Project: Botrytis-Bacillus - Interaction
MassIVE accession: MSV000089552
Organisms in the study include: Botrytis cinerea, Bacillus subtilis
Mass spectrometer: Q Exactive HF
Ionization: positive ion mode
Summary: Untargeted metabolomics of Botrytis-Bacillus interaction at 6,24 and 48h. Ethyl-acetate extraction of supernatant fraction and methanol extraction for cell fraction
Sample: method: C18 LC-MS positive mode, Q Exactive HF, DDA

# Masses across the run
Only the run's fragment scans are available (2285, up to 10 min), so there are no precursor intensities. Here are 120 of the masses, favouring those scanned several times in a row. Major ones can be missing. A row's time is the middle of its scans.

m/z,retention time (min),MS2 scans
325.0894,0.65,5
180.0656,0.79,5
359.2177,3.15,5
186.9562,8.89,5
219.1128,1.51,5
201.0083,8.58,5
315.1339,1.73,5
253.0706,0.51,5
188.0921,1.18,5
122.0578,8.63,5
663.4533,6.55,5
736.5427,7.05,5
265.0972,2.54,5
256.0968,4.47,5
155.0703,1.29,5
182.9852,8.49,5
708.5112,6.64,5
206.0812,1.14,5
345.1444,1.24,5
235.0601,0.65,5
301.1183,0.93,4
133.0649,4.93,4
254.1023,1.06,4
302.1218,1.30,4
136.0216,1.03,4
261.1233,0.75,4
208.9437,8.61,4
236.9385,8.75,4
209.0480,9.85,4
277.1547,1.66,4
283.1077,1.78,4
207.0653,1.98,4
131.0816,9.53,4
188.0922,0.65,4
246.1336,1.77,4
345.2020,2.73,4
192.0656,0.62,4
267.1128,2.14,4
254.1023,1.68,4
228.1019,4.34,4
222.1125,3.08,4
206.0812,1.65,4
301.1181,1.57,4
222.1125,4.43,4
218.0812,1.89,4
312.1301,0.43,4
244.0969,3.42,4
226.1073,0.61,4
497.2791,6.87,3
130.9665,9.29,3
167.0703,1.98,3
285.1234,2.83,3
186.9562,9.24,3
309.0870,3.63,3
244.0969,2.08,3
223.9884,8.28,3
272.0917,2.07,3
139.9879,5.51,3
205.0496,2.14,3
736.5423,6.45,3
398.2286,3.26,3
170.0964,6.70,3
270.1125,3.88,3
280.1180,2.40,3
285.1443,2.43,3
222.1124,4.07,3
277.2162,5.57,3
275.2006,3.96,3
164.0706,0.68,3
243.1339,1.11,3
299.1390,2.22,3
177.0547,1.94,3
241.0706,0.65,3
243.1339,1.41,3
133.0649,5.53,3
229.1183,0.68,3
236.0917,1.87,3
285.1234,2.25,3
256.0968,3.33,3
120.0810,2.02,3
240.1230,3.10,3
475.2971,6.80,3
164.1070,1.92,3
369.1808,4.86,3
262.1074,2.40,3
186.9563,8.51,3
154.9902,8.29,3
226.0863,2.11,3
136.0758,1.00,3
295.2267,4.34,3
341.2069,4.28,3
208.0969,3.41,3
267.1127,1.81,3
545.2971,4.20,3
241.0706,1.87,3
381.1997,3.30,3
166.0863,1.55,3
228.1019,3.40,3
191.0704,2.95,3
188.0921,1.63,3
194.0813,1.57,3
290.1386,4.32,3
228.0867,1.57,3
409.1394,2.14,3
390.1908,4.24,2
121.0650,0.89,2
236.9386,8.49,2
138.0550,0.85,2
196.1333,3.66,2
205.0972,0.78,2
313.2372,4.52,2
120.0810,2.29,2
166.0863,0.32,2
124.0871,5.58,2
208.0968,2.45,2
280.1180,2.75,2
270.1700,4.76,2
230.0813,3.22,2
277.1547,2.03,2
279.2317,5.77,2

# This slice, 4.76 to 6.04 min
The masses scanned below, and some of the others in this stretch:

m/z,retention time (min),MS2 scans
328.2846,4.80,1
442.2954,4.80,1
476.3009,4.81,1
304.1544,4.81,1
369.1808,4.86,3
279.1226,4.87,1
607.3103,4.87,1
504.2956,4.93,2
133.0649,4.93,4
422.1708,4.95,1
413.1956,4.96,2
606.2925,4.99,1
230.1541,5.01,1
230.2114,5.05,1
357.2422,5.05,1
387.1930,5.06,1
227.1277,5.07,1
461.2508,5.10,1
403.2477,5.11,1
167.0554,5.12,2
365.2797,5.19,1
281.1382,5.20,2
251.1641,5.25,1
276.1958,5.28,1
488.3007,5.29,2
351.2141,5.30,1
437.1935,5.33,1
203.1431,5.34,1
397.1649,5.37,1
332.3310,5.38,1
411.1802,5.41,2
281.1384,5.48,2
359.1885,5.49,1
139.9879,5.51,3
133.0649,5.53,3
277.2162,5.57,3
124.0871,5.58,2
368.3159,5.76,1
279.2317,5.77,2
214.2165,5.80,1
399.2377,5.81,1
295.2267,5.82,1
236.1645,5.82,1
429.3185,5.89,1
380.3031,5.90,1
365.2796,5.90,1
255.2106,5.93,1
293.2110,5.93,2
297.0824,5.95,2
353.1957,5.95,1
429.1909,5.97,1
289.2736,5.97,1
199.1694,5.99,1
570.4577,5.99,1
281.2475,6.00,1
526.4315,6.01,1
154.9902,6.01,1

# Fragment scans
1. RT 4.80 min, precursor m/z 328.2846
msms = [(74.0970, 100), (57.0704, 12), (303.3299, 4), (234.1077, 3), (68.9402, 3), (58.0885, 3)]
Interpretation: Ion C19H38NO3+, likely [M+H]+ of C19H37NO3; structure open.
Assigned peaks:
- 74.0970 C4H12N+
- 57.0704 C4H9+

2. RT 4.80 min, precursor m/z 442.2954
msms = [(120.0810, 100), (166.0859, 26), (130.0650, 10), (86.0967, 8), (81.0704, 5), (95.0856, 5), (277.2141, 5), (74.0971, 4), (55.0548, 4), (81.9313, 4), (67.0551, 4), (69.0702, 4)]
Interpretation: Ion C27H40NO4+, likely [M+H]+ of C27H39NO4; structure open. Class: Carboxylic acids and derivatives.
Assigned peaks:
- 166.0859 C9H12NO2+
- 130.0650 C9H8N+
- 120.0810 C8H10N+
- 95.0856 C7H11+
- 86.0967 C5H12N+
- 81.0704 C6H9+
- 74.0971 C4H12N+
- 55.0548 C4H7+

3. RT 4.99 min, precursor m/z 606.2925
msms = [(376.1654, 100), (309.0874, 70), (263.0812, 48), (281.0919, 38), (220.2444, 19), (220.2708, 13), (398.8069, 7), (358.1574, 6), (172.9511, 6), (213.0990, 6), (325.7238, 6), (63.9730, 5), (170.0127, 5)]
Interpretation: No confident match or formula.

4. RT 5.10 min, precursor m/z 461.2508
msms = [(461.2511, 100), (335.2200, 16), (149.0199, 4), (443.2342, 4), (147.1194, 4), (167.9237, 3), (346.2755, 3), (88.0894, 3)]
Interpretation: Best ion formula, uncertain: C24H38NaO7+. This scan alone may not settle the call.
Assigned peaks:
- 461.2511 C24H38NaO7+ precursor
- 335.2200 C18H32NaO4+

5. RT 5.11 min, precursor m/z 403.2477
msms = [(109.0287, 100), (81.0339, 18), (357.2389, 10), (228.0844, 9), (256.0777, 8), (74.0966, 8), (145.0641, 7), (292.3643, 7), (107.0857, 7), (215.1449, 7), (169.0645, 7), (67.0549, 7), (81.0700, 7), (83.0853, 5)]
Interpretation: Low-mass fragments fit 109.0287 C6H5O2+, 107.0857 C8H11+, 83.0853 C6H11+, 81.0700 C6H9+, 81.0339 C5H5O+, 74.0966 C4H12N+, 67.0549 C5H7+.

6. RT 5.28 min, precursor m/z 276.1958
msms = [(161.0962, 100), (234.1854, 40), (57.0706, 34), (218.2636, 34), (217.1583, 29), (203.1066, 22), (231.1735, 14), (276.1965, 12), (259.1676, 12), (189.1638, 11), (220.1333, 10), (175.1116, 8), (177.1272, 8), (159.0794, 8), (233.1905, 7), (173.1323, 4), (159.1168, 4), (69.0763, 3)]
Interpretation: Ion C17H26NO2+, likely [M+H]+ of C17H25NO2; structure open.
Assigned peaks:
- 276.1965 C17H26NO2+ precursor
- 234.1854 C15H24NO+ (C2H2O lost)
- 233.1905 C16H25O+ (HNCO lost)
- 220.1333 C13H18NO2+ (C4H8 lost)
- 217.1583 C15H21O+ (C2H5NO lost)
- 203.1066 C13H15O2+ (C4H11N lost)
- 189.1638 C14H21+ (C3H5NO2 lost)
- 177.1272 C12H17O+ (C5H9NO lost)
- 175.1116 C12H15O+
- 173.1323 C13H17+
- 161.0962 C11H13O+
- 57.0706 C4H9+

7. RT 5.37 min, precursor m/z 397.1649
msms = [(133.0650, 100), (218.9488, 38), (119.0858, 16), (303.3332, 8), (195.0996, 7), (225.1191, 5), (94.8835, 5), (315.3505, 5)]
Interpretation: Best ion formula, uncertain: C23H25O6+.
Assigned peaks:
- 133.0650 C9H9O+
- 119.0858 C9H11+
Ranked candidates for C23H24O6 [M+H]+:
- CC1=CC(=O)OC2C=C(OCCCOC3=CC4OC(=O)C=C(C)C4C=C3)C=CC12, p=0.14
- other, p=0.86

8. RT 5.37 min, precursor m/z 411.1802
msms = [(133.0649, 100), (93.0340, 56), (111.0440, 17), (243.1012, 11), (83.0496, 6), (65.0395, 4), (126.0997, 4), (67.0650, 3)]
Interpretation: Ion C24H27O6+, likely [M+H]+ of C24H26O6; structure open.
Assigned peaks:
- 243.1012 C15H15O3+
- 133.0649 C9H9O+
- 111.0440 C6H7O2+
- 93.0340 C6H5O+
- 83.0496 C5H7O+
- 65.0395 C5H5+
Ranked candidates for C24H26O6 [M+H]+:
- CCc1ccc(C(=O)OC2COC3C(OC(=O)c4ccc(CC)cc4)COC23)cc1, p=0.49
- other, p=0.51

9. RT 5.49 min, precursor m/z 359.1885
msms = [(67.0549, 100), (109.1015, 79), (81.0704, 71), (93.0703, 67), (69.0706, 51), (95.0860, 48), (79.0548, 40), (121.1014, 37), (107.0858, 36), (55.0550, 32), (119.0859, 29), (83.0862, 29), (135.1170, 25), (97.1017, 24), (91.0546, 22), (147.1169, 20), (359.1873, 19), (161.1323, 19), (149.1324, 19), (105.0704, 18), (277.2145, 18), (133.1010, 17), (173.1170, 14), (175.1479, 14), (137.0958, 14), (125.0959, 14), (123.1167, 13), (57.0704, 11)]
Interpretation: Low-mass fragments fit 149.1324 C11H17+, 147.1169 C11H15+, 135.1170 C10H15+, 133.1010 C10H13+, 125.0959 C8H13O+, 123.1167 C9H15+, 121.1014 C9H13+, 119.0859 C9H11+, 109.1015 C8H13+, 107.0858 C8H11+, 105.0704 C8H9+, 97.1017 C7H13+, 95.0860 C7H11+, 93.0703 C7H9+, 91.0546 C7H7+, 83.0862 C6H11+, 81.0704 C6H9+, 79.0548 C6H7+, 69.0706 C5H9+, 67.0549 C5H7+, 57.0704 C4H9+.

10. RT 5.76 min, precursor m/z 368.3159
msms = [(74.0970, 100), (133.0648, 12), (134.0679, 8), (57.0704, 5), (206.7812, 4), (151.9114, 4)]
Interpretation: Best ion formula, uncertain: C22H42NO3+.
Assigned peaks:
- 133.0648 C9H9O+
- 74.0970 C4H12N+
- 57.0704 C4H9+

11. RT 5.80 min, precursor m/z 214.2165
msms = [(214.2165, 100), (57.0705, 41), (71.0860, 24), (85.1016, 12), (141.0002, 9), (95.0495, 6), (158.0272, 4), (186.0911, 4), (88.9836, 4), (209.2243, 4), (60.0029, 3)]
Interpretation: The ion is C13H28NO+.
Assigned peaks:
- 214.2165 C13H28NO+ precursor
- 85.1016 C6H13+
- 71.0860 C5H11+
- 57.0705 C4H9+

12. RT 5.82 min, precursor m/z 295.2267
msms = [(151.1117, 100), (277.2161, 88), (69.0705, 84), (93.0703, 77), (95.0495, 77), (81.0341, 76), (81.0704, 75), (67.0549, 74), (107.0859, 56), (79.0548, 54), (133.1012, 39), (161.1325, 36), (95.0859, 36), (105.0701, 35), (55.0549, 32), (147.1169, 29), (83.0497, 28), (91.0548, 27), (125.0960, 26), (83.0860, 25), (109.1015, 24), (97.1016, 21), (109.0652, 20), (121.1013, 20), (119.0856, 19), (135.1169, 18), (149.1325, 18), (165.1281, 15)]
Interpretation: Tentatively the lipid FA 18:3;O (C18H30O3, [M+H]+).
Assigned peaks:
- 277.2161 C18H29O2+ (H2O lost)
- 165.1281 C11H17O+
- 161.1325 C12H17+
- 151.1117 C10H15O+
- 149.1325 C11H17+
- 147.1169 C11H15+
- 135.1169 C10H15+
- 133.1012 C10H13+
- 125.0960 C8H13O+
- 121.1013 C9H13+
- 119.0856 C9H11+
- 109.1015 C8H13+
- 109.0652 C7H9O+
- 107.0859 C8H11+
- 105.0701 C8H9+
- 97.1016 C7H13+
- 95.0859 C7H11+
- 95.0495 C6H7O+
- 93.0703 C7H9+
- 91.0548 C7H7+
- 83.0860 C6H11+
- 83.0497 C5H7O+
- 81.0704 C6H9+
- 81.0341 C5H5O+
- 79.0548 C6H7+
- 69.0705 C5H9+
- 67.0549 C5H7+
- 55.0549 C4H7+

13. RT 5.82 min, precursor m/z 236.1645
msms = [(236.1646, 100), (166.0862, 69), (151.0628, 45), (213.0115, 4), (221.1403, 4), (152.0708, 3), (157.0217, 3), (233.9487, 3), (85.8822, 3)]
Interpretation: [M+H]+ of C14H21NO2; best candidate, uncertain: Padimate A, CCCCCOC(=O)c1ccc(N(C)C)cc1. Class: Benzene and substituted derivatives.
Assigned peaks:
- 236.1646 C14H22NO2+ precursor
- 166.0862 C9H12NO2+ (C5H10 lost)
- 152.0708 C8H10NO2+ (C6H12 lost)
- 151.0628 C8H9NO2+•
Ranked candidates for C14H21NO2 [M+H]+:
- Padimate A, CCCCCOC(=O)c1ccc(N(C)C)cc1, p=0.78
- 3-methylbutyl 3-(dimethylamino)benzoate, CC(C)CCOC(=O)c1cccc(N(C)C)c1, p=0.04
- other, p=0.18

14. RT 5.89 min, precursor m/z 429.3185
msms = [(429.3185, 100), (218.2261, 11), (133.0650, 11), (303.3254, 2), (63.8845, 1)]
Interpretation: The ion is C22H46NaO6+. Another ion of the same compound would help confirm this.

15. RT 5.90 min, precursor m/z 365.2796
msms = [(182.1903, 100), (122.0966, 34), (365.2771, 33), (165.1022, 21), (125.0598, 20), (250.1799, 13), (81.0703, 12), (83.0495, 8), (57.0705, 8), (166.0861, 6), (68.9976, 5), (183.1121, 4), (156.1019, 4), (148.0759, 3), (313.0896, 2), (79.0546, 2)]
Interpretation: Ion C21H37N2O3+, likely [M+H]+ of C21H36N2O3; structure open.
Assigned peaks:
- 365.2771 C21H37N2O3+ precursor
- 250.1799 C15H24NO2+
- 182.1903 C12H24N+
- 166.0861 C9H12NO2+
- 165.1022 C9H13N2O+
- 125.0598 C7H9O2+
- 122.0966 C8H12N+
- 83.0495 C5H7O+
- 81.0703 C6H9+
- 68.9976 C3HO2+
- 57.0705 C4H9+

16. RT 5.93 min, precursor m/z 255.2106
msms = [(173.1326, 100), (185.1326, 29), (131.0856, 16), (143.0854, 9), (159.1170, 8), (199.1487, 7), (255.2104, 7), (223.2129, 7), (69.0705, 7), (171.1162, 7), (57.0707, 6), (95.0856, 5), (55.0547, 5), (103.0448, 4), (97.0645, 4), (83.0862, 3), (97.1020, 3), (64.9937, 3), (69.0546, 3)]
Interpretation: The ion is C19H27+.
Assigned peaks:
- 255.2104 C19H27+ precursor
- 199.1487 C15H19+ (C4H8 lost)
- 185.1326 C14H17+ (C5H10 lost)
- 173.1326 C13H17+ (C6H10 lost)
- 159.1170 C12H15+ (C7H12 lost)
- 143.0854 C11H11+
- 131.0856 C10H11+
- 95.0856 C7H11+
- 69.0705 C5H9+
- 57.0707 C4H9+
- 55.0547 C4H7+
Ranked candidates:
- 18-Norabieta-8,11,13-trien-4-ol, CC(C)c1ccc2c(c1)CCC1C(C)(O)CCCC21C as [M+H-H2O]+, p=0.38
- C=C1CCCC2(C)c3ccc(C(C)C)cc3CCC12 as [M+H]+, p=0.17
- CC1=CCC2(C)c3ccc(C(C)C)cc3CCC2C1 as [M+H]+, p=0.04
- other, p=0.41

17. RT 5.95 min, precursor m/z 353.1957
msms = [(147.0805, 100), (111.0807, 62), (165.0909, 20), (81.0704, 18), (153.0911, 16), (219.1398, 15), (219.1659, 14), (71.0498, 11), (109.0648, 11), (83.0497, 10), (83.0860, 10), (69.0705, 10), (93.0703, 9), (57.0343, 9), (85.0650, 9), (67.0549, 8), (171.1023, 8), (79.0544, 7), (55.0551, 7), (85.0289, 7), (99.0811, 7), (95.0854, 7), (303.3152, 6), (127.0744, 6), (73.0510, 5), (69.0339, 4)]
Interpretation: Ion C19H29O6+, likely [M+H]+ of C19H28O6; structure open.
Assigned peaks:
- 171.1023 C9H15O3+
- 165.0909 C10H13O2+
- 153.0911 C9H13O2+
- 147.0805 C10H11O+
- 111.0807 C7H11O+
- 109.0648 C7H9O+
- 99.0811 C6H11O+
- 95.0854 C7H11+
- 93.0703 C7H9+
- 85.0650 C5H9O+
- 85.0289 C4H5O2+
- 83.0860 C6H11+
- 83.0497 C5H7O+
- 81.0704 C6H9+
- 79.0544 C6H7+
- 71.0498 C4H7O+
- 69.0705 C5H9+
- 69.0339 C4H5O+
- 67.0549 C5H7+
- 57.0343 C3H5O+
- 55.0551 C4H7+

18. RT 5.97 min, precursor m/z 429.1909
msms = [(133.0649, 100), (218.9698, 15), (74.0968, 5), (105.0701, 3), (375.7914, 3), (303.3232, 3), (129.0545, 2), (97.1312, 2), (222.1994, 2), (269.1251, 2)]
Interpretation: The ion is C24H29O7+.
Assigned peaks:
- 133.0649 C9H9O+

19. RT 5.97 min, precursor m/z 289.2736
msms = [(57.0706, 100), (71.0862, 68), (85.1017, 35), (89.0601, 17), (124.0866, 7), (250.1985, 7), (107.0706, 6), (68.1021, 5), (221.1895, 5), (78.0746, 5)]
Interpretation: Ion C17H37O3+, likely [M+H]+ of C17H36O3; structure open. Class: Organooxygen compounds.
Assigned peaks:
- 107.0706 C4H11O3+
- 85.1017 C6H13+
- 71.0862 C5H11+
- 57.0706 C4H9+
Ranked candidates for C17H36O3 [M+H]+:
- 2-(2-tridecoxyethoxy)ethanol, CCCCCCCCCCCCCOCCOCCO, p=0.27
- other, p=0.73

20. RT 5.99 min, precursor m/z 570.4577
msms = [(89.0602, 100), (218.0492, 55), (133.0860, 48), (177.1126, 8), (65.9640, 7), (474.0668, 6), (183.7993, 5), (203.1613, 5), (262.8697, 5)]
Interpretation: Ion C29H64NO9+, likely [M+NH4]+ of C29H60O9; structure open. Class: Organooxygen compounds.
Assigned peaks:
- 177.1126 C8H17O4+
- 133.0860 C6H13O3+
- 89.0602 C4H9O2+

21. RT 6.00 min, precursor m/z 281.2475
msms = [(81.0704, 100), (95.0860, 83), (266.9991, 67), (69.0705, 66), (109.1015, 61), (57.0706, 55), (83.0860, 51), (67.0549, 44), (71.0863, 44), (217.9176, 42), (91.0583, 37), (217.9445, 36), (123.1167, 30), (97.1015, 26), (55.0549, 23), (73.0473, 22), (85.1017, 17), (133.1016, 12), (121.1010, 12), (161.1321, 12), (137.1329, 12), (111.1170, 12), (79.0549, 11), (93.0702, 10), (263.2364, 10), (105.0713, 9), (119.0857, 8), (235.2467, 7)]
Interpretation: The ion is C18H33O2+. Class: Fatty Acyls.
Assigned peaks:
- 137.1329 C10H17+
- 133.1016 C10H13+
- 123.1167 C9H15+
- 121.1010 C9H13+
- 119.0857 C9H11+
- 111.1170 C8H15+
- 109.1015 C8H13+
- 97.1015 C7H13+
- 95.0860 C7H11+
- 93.0702 C7H9+
- 85.1017 C6H13+
- 83.0860 C6H11+
- 81.0704 C6H9+
- 79.0549 C6H7+
- 71.0863 C5H11+
- 69.0705 C5H9+
- 67.0549 C5H7+
- 57.0706 C4H9+
- 55.0549 C4H7+

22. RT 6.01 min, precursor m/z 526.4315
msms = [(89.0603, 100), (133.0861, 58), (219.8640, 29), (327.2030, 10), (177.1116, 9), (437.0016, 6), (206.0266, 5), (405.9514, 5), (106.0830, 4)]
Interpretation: Ion C27H60NO8+, likely [M+NH4]+ of C27H56O8; structure open. Class: Organooxygen compounds.
Assigned peaks:
- 327.2030 C14H31O8+
Ranked candidates for C27H56O8 [M+NH4]+:
- CCCCCCCCCCCCCOCCOCCOCCOCCOCCOCCOCCO, p=0.19
- CCCCCCCCCCCC(C)OCCOCCOCCOCCOCCOCCOCCO (in silico), p=0.10
- other, p=0.71

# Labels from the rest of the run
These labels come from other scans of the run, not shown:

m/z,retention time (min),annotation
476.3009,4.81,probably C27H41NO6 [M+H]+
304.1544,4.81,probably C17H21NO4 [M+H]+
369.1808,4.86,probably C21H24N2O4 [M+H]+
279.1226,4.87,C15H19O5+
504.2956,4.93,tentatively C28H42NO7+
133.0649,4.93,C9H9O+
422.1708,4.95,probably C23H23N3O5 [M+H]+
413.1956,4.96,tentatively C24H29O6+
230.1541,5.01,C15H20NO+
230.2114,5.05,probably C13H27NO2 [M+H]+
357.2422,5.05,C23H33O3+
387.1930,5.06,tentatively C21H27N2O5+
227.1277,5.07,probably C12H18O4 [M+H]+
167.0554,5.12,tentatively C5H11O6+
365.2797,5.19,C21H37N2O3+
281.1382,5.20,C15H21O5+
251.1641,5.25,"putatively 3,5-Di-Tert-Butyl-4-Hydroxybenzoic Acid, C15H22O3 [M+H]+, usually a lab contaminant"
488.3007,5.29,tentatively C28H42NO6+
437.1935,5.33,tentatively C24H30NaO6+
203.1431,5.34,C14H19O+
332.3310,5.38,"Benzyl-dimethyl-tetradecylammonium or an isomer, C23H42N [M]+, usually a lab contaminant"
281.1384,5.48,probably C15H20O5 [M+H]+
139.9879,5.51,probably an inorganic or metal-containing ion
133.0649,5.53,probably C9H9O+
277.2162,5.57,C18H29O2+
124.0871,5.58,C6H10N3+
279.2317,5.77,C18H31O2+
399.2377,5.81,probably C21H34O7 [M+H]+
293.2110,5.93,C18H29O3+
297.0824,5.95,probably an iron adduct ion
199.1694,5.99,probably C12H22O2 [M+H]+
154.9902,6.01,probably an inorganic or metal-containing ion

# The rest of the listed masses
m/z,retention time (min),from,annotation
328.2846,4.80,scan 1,probably C19H37NO3 [M+H]+
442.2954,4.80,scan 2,probably C27H39NO4 [M+H]+
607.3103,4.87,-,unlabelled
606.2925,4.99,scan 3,unlabelled
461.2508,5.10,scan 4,tentatively C24H38NaO7+
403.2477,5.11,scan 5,unlabelled
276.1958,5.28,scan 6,probably C17H25NO2 [M+H]+
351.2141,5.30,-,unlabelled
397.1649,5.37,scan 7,tentatively C23H25O6+
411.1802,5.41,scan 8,probably C24H26O6 [M+H]+
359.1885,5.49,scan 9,unlabelled
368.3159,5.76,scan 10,tentatively C22H42NO3+
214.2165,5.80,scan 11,C13H28NO+
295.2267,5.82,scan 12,"tentatively FA 18:3;O, C18H30O3 [M+H]+"
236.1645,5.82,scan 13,"tentatively Padimate A, C14H21NO2 [M+H]+"
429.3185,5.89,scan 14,probably C22H46NaO6+
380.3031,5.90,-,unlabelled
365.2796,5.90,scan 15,probably C21H36N2O3 [M+H]+
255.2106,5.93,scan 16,C19H27+
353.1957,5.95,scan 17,probably C19H28O6 [M+H]+
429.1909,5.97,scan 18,C24H29O7+
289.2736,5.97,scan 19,probably C17H36O3 [M+H]+
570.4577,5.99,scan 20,probably C29H60O9 [M+NH4]+
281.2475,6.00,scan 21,C18H33O2+
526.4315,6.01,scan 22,probably C27H56O8 [M+NH4]+